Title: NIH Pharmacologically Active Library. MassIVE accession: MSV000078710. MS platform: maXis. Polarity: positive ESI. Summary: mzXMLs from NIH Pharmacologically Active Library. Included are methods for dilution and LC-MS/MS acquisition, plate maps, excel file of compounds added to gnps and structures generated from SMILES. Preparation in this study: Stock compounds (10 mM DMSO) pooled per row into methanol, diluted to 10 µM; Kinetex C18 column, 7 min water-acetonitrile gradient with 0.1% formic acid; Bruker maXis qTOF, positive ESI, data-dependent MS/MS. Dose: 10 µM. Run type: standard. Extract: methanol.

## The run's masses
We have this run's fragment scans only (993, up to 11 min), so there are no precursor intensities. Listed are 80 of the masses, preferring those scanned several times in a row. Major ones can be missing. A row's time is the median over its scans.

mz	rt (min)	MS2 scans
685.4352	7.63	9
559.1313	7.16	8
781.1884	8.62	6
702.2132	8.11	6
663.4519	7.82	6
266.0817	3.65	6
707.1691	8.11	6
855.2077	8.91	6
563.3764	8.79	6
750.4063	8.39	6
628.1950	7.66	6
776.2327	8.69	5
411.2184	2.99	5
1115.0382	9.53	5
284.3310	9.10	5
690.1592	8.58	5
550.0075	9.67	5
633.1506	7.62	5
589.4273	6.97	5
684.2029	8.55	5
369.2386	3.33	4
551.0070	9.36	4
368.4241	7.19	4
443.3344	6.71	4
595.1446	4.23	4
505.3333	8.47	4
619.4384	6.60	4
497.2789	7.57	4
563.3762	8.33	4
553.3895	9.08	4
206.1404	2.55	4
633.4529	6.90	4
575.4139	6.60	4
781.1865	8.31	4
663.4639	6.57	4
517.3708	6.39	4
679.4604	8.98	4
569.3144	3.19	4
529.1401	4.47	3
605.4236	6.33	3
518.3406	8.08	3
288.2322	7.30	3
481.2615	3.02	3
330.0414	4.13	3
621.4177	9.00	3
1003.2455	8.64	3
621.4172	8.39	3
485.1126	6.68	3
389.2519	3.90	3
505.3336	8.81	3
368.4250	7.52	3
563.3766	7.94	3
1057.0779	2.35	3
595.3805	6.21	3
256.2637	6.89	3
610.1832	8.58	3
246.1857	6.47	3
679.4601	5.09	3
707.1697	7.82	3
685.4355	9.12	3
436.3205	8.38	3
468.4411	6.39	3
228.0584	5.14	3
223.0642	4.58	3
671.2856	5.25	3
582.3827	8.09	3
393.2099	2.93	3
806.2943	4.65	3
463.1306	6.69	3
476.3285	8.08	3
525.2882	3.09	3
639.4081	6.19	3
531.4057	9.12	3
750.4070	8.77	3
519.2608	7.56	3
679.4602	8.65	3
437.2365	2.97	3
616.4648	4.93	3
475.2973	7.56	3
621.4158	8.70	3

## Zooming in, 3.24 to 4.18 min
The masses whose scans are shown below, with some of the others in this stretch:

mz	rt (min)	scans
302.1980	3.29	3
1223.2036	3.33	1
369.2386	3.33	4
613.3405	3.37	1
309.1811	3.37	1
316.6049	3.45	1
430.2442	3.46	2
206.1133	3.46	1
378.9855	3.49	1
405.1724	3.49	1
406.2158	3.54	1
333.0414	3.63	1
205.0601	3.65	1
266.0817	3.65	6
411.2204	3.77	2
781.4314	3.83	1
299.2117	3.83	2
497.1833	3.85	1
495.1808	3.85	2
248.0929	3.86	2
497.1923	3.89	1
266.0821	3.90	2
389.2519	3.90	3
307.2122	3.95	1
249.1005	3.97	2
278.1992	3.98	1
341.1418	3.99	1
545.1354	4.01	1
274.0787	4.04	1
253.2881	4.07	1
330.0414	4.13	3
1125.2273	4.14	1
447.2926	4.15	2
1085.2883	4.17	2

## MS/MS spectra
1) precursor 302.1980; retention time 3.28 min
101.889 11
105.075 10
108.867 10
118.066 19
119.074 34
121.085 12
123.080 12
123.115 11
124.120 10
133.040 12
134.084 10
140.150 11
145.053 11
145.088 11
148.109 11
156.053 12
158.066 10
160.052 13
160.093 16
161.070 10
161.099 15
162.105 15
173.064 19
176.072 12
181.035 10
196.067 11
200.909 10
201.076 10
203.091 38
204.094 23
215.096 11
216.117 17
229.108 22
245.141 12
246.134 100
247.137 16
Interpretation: Tentative composition C16H24N5O+. A better scan would help confirm this.
Candidates for C16H23N5O [M+H]+, with the chance of each:
2-butan-2-yl-4-(4-piperazin-1-ylphenyl)-1,2,4-triazol-3-one, CCC(C)n1ncn(-c2ccc(N3CCNCC3)cc2)c1=O 24%
other 76%
Annotated peaks:
118.066 C8H8N+
123.080 C8H11O+
123.115 C9H15+
133.040 C7H5N2O+
160.052 C8H6N3O+
161.070 C9H9N2O+
201.076 C10H9N4O+
203.091 C10H11N4O+ (C6H13N lost)
229.108 C12H13N4O+ (C4H11N lost)
245.141 C13H17N4O+ (C3H7N lost)
246.134 C12H16N5O+ (C4H8 lost)

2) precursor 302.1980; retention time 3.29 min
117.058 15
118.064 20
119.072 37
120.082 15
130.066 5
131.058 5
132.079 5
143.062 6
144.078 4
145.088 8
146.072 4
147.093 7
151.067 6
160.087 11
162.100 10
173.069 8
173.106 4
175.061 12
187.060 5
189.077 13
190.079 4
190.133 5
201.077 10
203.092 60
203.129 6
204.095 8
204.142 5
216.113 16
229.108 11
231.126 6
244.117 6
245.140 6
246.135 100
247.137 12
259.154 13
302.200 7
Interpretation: C16H24N5O+; most likely C16H23N5O as [M+H]+. No structure assigned.
Candidates for C16H23N5O [M+H]+, with the chance of each:
2-butan-2-yl-4-(4-piperazin-1-ylphenyl)-1,2,4-triazol-3-one, CCC(C)n1ncn(-c2ccc(N3CCNCC3)cc2)c1=O 38%
other 62%
Annotated peaks:
118.064 C8H8N+
120.082 C8H10N+
130.066 C9H8N+
131.058 C8H7N2+
132.079 C9H10N+
144.078 C10H10N+
147.093 C9H11N2+
160.087 C9H10N3+
175.061 C8H7N4O+
187.060 C9H7N4O+
189.077 C9H9N4O+
190.133 C11H16N3+
201.077 C10H9N4O+
203.092 C10H11N4O+ (C6H13N lost)
203.129 C11H15N4+ (C5H9NO lost)
216.113 C12H14N3O+ (C4H10N2 lost)
229.108 C12H13N4O+ (C4H11N lost)
244.117 C12H14N5O+ (C4H10 lost)
245.140 C13H17N4O+ (C3H7N lost)
246.135 C12H16N5O+ (C4H8 lost)
259.154 C14H19N4O+ (C2H5N lost)
302.200 C16H24N5O+ (precursor)

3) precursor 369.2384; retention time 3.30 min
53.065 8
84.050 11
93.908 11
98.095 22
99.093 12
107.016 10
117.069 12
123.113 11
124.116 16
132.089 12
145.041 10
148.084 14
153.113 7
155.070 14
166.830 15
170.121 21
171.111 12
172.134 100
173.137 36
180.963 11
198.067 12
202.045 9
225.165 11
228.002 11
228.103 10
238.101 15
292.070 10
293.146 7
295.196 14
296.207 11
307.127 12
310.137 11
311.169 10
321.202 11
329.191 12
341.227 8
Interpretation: Tentatively Perindopril, CCCC(NC(C)C(=O)N1C(C(=O)O)CC2CCCCC21)C(=O)OCC or a related isomer (C19H32N2O5, [M+H]+). Much of the strong signal is not assigned to this ion.

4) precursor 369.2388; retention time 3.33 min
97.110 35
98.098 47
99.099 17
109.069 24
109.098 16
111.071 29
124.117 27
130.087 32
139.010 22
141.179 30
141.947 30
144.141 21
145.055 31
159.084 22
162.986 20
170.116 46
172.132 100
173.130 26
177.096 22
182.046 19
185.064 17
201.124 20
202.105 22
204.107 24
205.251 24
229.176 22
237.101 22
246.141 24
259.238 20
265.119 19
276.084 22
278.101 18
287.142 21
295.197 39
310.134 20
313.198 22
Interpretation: Tentatively Perindopril, CCCC(NC(C)C(=O)N1C(C(=O)O)CC2CCCCC21)C(=O)OCC or a related isomer (C19H32N2O5, [M+H]+).

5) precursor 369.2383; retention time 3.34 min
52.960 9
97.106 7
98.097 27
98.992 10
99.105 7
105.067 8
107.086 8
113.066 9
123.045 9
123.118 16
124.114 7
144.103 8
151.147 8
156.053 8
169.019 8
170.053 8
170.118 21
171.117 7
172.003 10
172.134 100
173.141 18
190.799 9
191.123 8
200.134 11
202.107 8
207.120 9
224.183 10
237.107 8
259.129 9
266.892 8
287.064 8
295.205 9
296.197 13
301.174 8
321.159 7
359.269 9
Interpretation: Tentatively Perindopril, CCCC(NC(C)C(=O)N1C(C(=O)O)CC2CCCCC21)C(=O)OCC or a related isomer (C19H32N2O5, [M+H]+). Class: Carboxylic acids and derivatives.
Annotated peaks:
98.097 C6H12N+
105.067 C3H9N2O2+
107.086 C8H11+
123.045 C7H7O2+
123.118 C9H15+
144.103 C7H14NO2+
151.147 C11H19+
170.118 C9H16NO2+
171.117 C13H15+
172.134 C9H18NO2+
202.107 C9H16NO4+
207.120 C9H19O5+
259.129 C11H19N2O5+
301.174 C14H25N2O5+ (C5H8 lost)

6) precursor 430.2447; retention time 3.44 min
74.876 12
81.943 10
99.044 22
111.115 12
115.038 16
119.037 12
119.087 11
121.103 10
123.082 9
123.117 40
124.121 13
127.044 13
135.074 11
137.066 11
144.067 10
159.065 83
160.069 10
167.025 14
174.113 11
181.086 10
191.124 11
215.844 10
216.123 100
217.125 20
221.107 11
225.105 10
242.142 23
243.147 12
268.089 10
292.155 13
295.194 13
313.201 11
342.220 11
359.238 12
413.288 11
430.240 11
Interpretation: Likely COC(=O)CCC(=O)OCCN1C(C)(C)CC(OC(=O)CCC(=O)OC)CC1(C)C (C21H35NO8, [M+H]+). A better scan would help confirm this.
Candidates for C21H35NO8 [M+H]+, with the chance of each:
COC(=O)CCC(=O)OCCN1C(C)(C)CC(OC(=O)CCC(=O)OC)CC1(C)C 72%
other 28%
Annotated peaks:
99.044 C5H7O2+
111.115 C8H15+
115.038 C5H7O3+
121.103 C9H13+
123.082 C8H11O+
123.117 C9H15+
159.065 C7H11O4+
174.113 C8H16NO3+
181.086 C10H13O3+
216.123 C10H18NO4+
313.201 C17H29O5+
359.238 C19H35O6+ (C2HNO2 lost)
430.240 C21H36NO8+ (precursor)

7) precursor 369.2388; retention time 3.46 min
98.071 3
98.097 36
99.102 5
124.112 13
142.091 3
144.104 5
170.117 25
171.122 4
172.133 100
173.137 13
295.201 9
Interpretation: Tentatively Perindopril, CCCC(NC(C)C(=O)N1C(C(=O)O)CC2CCCCC21)C(=O)OCC or a related isomer (C19H32N2O5, [M+H]+). Class: Carboxylic acids and derivatives.
Annotated peaks:
98.097 C6H12N+
124.112 C8H14N+
170.117 C9H16NO2+
172.133 C9H18NO2+
295.201 C16H27N2O3+ (C3H6O2 lost)

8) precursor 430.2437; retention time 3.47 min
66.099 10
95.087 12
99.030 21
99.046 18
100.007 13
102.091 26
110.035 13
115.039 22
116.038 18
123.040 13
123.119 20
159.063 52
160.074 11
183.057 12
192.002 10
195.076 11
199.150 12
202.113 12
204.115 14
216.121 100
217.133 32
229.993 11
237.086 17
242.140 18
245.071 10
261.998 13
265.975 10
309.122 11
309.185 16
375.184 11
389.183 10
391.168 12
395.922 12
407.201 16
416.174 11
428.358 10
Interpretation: Likely COC(=O)CCC(=O)OCCN1C(C)(C)CC(OC(=O)CCC(=O)OC)CC1(C)C (C21H35NO8, [M+H]+). A better scan would help confirm this.
Candidates for C21H35NO8 [M+H]+, with the chance of each:
COC(=O)CCC(=O)OCCN1C(C)(C)CC(OC(=O)CCC(=O)OC)CC1(C)C 72%
other 28%
Annotated peaks:
95.087 C7H11+
102.091 C5H12NO+
115.039 C5H7O3+
159.063 C7H11O4+
160.074 C10H10NO+
199.150 C15H19+
216.121 C10H18NO4+
242.140 C12H20NO4+

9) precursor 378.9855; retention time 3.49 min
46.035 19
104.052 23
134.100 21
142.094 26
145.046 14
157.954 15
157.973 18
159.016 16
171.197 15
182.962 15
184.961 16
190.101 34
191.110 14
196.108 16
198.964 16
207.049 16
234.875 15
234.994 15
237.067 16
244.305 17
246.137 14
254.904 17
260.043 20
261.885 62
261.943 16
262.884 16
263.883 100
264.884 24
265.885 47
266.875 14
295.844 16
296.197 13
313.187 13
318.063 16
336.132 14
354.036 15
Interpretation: Likely inorganic or metal-containing ion. A better scan would help confirm this.

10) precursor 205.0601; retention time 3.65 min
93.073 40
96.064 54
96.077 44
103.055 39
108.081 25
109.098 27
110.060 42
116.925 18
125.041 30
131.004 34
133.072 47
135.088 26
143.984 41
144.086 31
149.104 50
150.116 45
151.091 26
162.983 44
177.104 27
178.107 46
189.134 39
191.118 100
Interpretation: Tentative composition C6H15NaO4P+. Another ion of the same compound would help confirm this. Much of the strong signal is not assigned to this ion.

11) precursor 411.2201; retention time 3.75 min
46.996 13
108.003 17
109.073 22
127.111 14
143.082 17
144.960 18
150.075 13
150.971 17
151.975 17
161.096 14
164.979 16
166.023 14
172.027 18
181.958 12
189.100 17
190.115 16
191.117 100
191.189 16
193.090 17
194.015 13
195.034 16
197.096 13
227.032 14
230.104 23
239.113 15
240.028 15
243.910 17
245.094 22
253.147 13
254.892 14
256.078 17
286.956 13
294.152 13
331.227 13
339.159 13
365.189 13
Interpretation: [M+H]+ of C23H27FN4O2; best candidate, uncertain: Risperidone, Cc1nc2n(c(=O)c1CCN1CCC(c3noc4cc(F)ccc34)CC1)CCCC2.
Candidates for C23H27FN4O2 [M+H]+, with the chance of each:
Risperidone, Cc1nc2n(c(=O)c1CCN1CCC(c3noc4cc(F)ccc34)CC1)CCCC2 62%
Cc1nc2n(c(=O)c1CCN1CCC(c3noc4ccc(F)cc34)CC1)CCCC2 5%
other 33%
Annotated peaks:
127.111 C8H15O+
143.082 C6H11N2O2+
189.100 C11H13N2O+
256.078 C15H11FNO2+
339.159 C19H20FN4O+ (C4H8O lost)

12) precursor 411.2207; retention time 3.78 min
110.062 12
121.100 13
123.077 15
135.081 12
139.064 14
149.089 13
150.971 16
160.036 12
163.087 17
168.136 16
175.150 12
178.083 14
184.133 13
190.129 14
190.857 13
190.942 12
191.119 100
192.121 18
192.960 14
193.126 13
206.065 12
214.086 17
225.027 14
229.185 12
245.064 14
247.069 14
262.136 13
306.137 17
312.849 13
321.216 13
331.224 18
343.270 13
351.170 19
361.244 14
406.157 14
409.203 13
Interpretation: [M+H]+ of C23H27FN4O2; best candidate, uncertain: Risperidone, Cc1nc2n(c(=O)c1CCN1CCC(c3noc4cc(F)ccc34)CC1)CCCC2. Class: Pyridopyrimidines.
Candidates for C23H27FN4O2 [M+H]+, with the chance of each:
Risperidone, Cc1nc2n(c(=O)c1CCN1CCC(c3noc4cc(F)ccc34)CC1)CCCC2 62%
other 38%
Annotated peaks:
110.062 C3H9FNO2+
184.133 C10H18NO2+
214.086 C13H12NO2+
262.136 C14H17FN3O+
306.137 C19H17FN3+

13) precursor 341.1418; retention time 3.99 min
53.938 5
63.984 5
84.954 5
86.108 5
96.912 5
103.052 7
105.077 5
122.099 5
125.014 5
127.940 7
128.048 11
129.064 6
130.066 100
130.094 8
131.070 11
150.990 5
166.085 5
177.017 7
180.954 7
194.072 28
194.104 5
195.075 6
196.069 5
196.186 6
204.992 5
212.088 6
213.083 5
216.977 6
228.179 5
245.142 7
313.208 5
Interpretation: [M+H]+ of C20H21ClN2O; best candidate, uncertain: OC1(c2ccc(Cl)cc2)CCN(Cc2c[nH]c3ccccc23)CC1. Class: Piperidines.
Candidates for C20H21ClN2O [M+H]+, with the chance of each:
OC1(c2ccc(Cl)cc2)CCN(Cc2c[nH]c3ccccc23)CC1 62%
3-(4-chlorophenyl)-1-(1H-indol-3-ylmethyl)piperidin-3-ol, OC1(c2ccc(Cl)cc2)CCCN(Cc2c[nH]c3ccccc23)C1 11%
4-(2-chlorophenyl)-1-(1H-indol-3-ylmethyl)piperidin-4-ol, OC1(c2ccccc2Cl)CCN(Cc2c[nH]c3ccccc23)CC1 10%
4-(3-chlorophenyl)-1-(1H-indol-3-ylmethyl)piperidin-4-ol, OC1(c2cccc(Cl)c2)CCN(Cc2c[nH]c3ccccc23)CC1 5%
other 12%
Annotated peaks:
103.052 C8H7+
125.014 C7H6Cl+
128.048 C9H6N+
130.066 C9H8N+
194.072 C11H13ClN+

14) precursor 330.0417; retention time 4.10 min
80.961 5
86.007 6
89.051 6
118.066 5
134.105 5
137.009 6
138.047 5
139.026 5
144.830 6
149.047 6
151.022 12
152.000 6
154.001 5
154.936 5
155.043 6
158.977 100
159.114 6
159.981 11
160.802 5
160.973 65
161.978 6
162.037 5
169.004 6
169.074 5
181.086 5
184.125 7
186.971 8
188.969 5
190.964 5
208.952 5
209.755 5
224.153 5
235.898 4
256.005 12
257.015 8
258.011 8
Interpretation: Likely OCC1COC(Cn2cncn2)(c2ccc(Cl)cc2Cl)O1 (C13H13Cl2N3O3, [M+H]+). Class: Benzene and substituted derivatives.
Candidates for C13H13Cl2N3O3 [M+H]+, with the chance of each:
OCC1COC(Cn2cncn2)(c2ccc(Cl)cc2Cl)O1 71%
other 29%
Annotated peaks:
118.066 C8H8N+
139.026 C3H8ClN2O2+
149.047 C5H10ClN2O+
152.000 C6H3ClN3+
158.977 C7H5Cl2+
160.973 C4H2ClN2O3+
169.004 C8H6ClO2+
181.086 C10H13O3+
186.971 C8H5Cl2O+
208.952 C5H3Cl2N2O3+
256.005 C10H8Cl2N3O+ (C3H6O2 lost)
257.015 C12H11Cl2O2+ (CH3N3O lost)

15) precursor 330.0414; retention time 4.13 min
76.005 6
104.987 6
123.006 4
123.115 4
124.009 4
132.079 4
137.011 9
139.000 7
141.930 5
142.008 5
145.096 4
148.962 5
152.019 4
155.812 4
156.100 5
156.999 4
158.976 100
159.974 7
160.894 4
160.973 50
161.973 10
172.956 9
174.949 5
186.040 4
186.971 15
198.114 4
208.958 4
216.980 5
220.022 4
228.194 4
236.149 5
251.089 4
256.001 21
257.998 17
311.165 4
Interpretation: [M+H]+ of C13H13Cl2N3O3; best candidate, uncertain: OCC1COC(Cn2cncn2)(c2ccc(Cl)cc2Cl)O1. Class: Benzene and substituted derivatives.
Candidates for C13H13Cl2N3O3 [M+H]+, with the chance of each:
OCC1COC(Cn2cncn2)(c2ccc(Cl)cc2Cl)O1 64%
CCOC(=O)C(O)(Cn1cncn1)c1ccc(Cl)cc1Cl (in silico) 3%
other 33%
Annotated peaks:
132.079 C9H10N+
137.011 C3H6ClN2O2+
158.976 C7H5Cl2+
160.973 C4H2ClN2O3+
172.956 C7H3Cl2O+
186.971 C8H5Cl2O+
256.001 C10H8Cl2N3O+ (C3H6O2 lost)

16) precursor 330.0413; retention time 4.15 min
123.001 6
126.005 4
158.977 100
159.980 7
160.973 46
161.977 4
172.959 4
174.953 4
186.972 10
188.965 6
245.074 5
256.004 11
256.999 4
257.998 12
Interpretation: [M+H]+ of C13H13Cl2N3O3; best candidate, uncertain: OCC1COC(Cn2cncn2)(c2ccc(Cl)cc2Cl)O1. Class: Benzene and substituted derivatives.
Candidates for C13H13Cl2N3O3 [M+H]+, with the chance of each:
OCC1COC(Cn2cncn2)(c2ccc(Cl)cc2Cl)O1 67%
CCOC(=O)C(O)(Cn1cncn1)c1ccc(Cl)cc1Cl (in silico) 3%
other 30%
Annotated peaks:
123.001 C7H4Cl+
158.977 C7H5Cl2+
160.973 C4H2ClN2O3+
186.972 C8H5Cl2O+
256.004 C10H8Cl2N3O+ (C3H6O2 lost)

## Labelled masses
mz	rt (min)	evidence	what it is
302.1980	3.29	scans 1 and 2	probably C16H23N5O [M+H]+
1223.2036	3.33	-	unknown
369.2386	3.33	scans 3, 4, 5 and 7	tentatively Perindopril or an isomer, C19H32N2O5 [M+H]+ (the spectrum may be mixed)
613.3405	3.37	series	likely a PEG-type polymer or detergent, in a series with steps of C2H4O
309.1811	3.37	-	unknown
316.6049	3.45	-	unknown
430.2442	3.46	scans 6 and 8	likely COC(=O)CCC(=O)OCCN1C(C)(C)CC(OC(=O)CCC(=O)OC)CC1(C)C, C21H35NO8 [M+H]+, usually a lab contaminant
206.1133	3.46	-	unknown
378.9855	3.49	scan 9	probably an inorganic or metal-containing ion
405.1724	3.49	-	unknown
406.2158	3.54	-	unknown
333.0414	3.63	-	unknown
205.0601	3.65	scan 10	tentatively C6H15NaO4P+ (the spectrum may be mixed)
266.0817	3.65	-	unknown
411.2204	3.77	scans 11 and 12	tentatively Risperidone, C23H27FN4O2 [M+H]+
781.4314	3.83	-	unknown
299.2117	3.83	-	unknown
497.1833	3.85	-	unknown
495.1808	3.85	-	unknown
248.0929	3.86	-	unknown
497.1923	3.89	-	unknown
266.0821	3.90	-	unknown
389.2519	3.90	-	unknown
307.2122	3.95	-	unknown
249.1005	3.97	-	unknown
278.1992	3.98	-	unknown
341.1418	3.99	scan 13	tentatively OC1(c2ccc(Cl)cc2)CCN(Cc2c[nH]c3ccccc23)CC1, C20H21ClN2O [M+H]+
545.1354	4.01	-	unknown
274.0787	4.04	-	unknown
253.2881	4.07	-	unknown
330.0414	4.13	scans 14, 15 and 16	likely OCC1COC(Cn2cncn2)(c2ccc(Cl)cc2Cl)O1, C13H13Cl2N3O3 [M+H]+
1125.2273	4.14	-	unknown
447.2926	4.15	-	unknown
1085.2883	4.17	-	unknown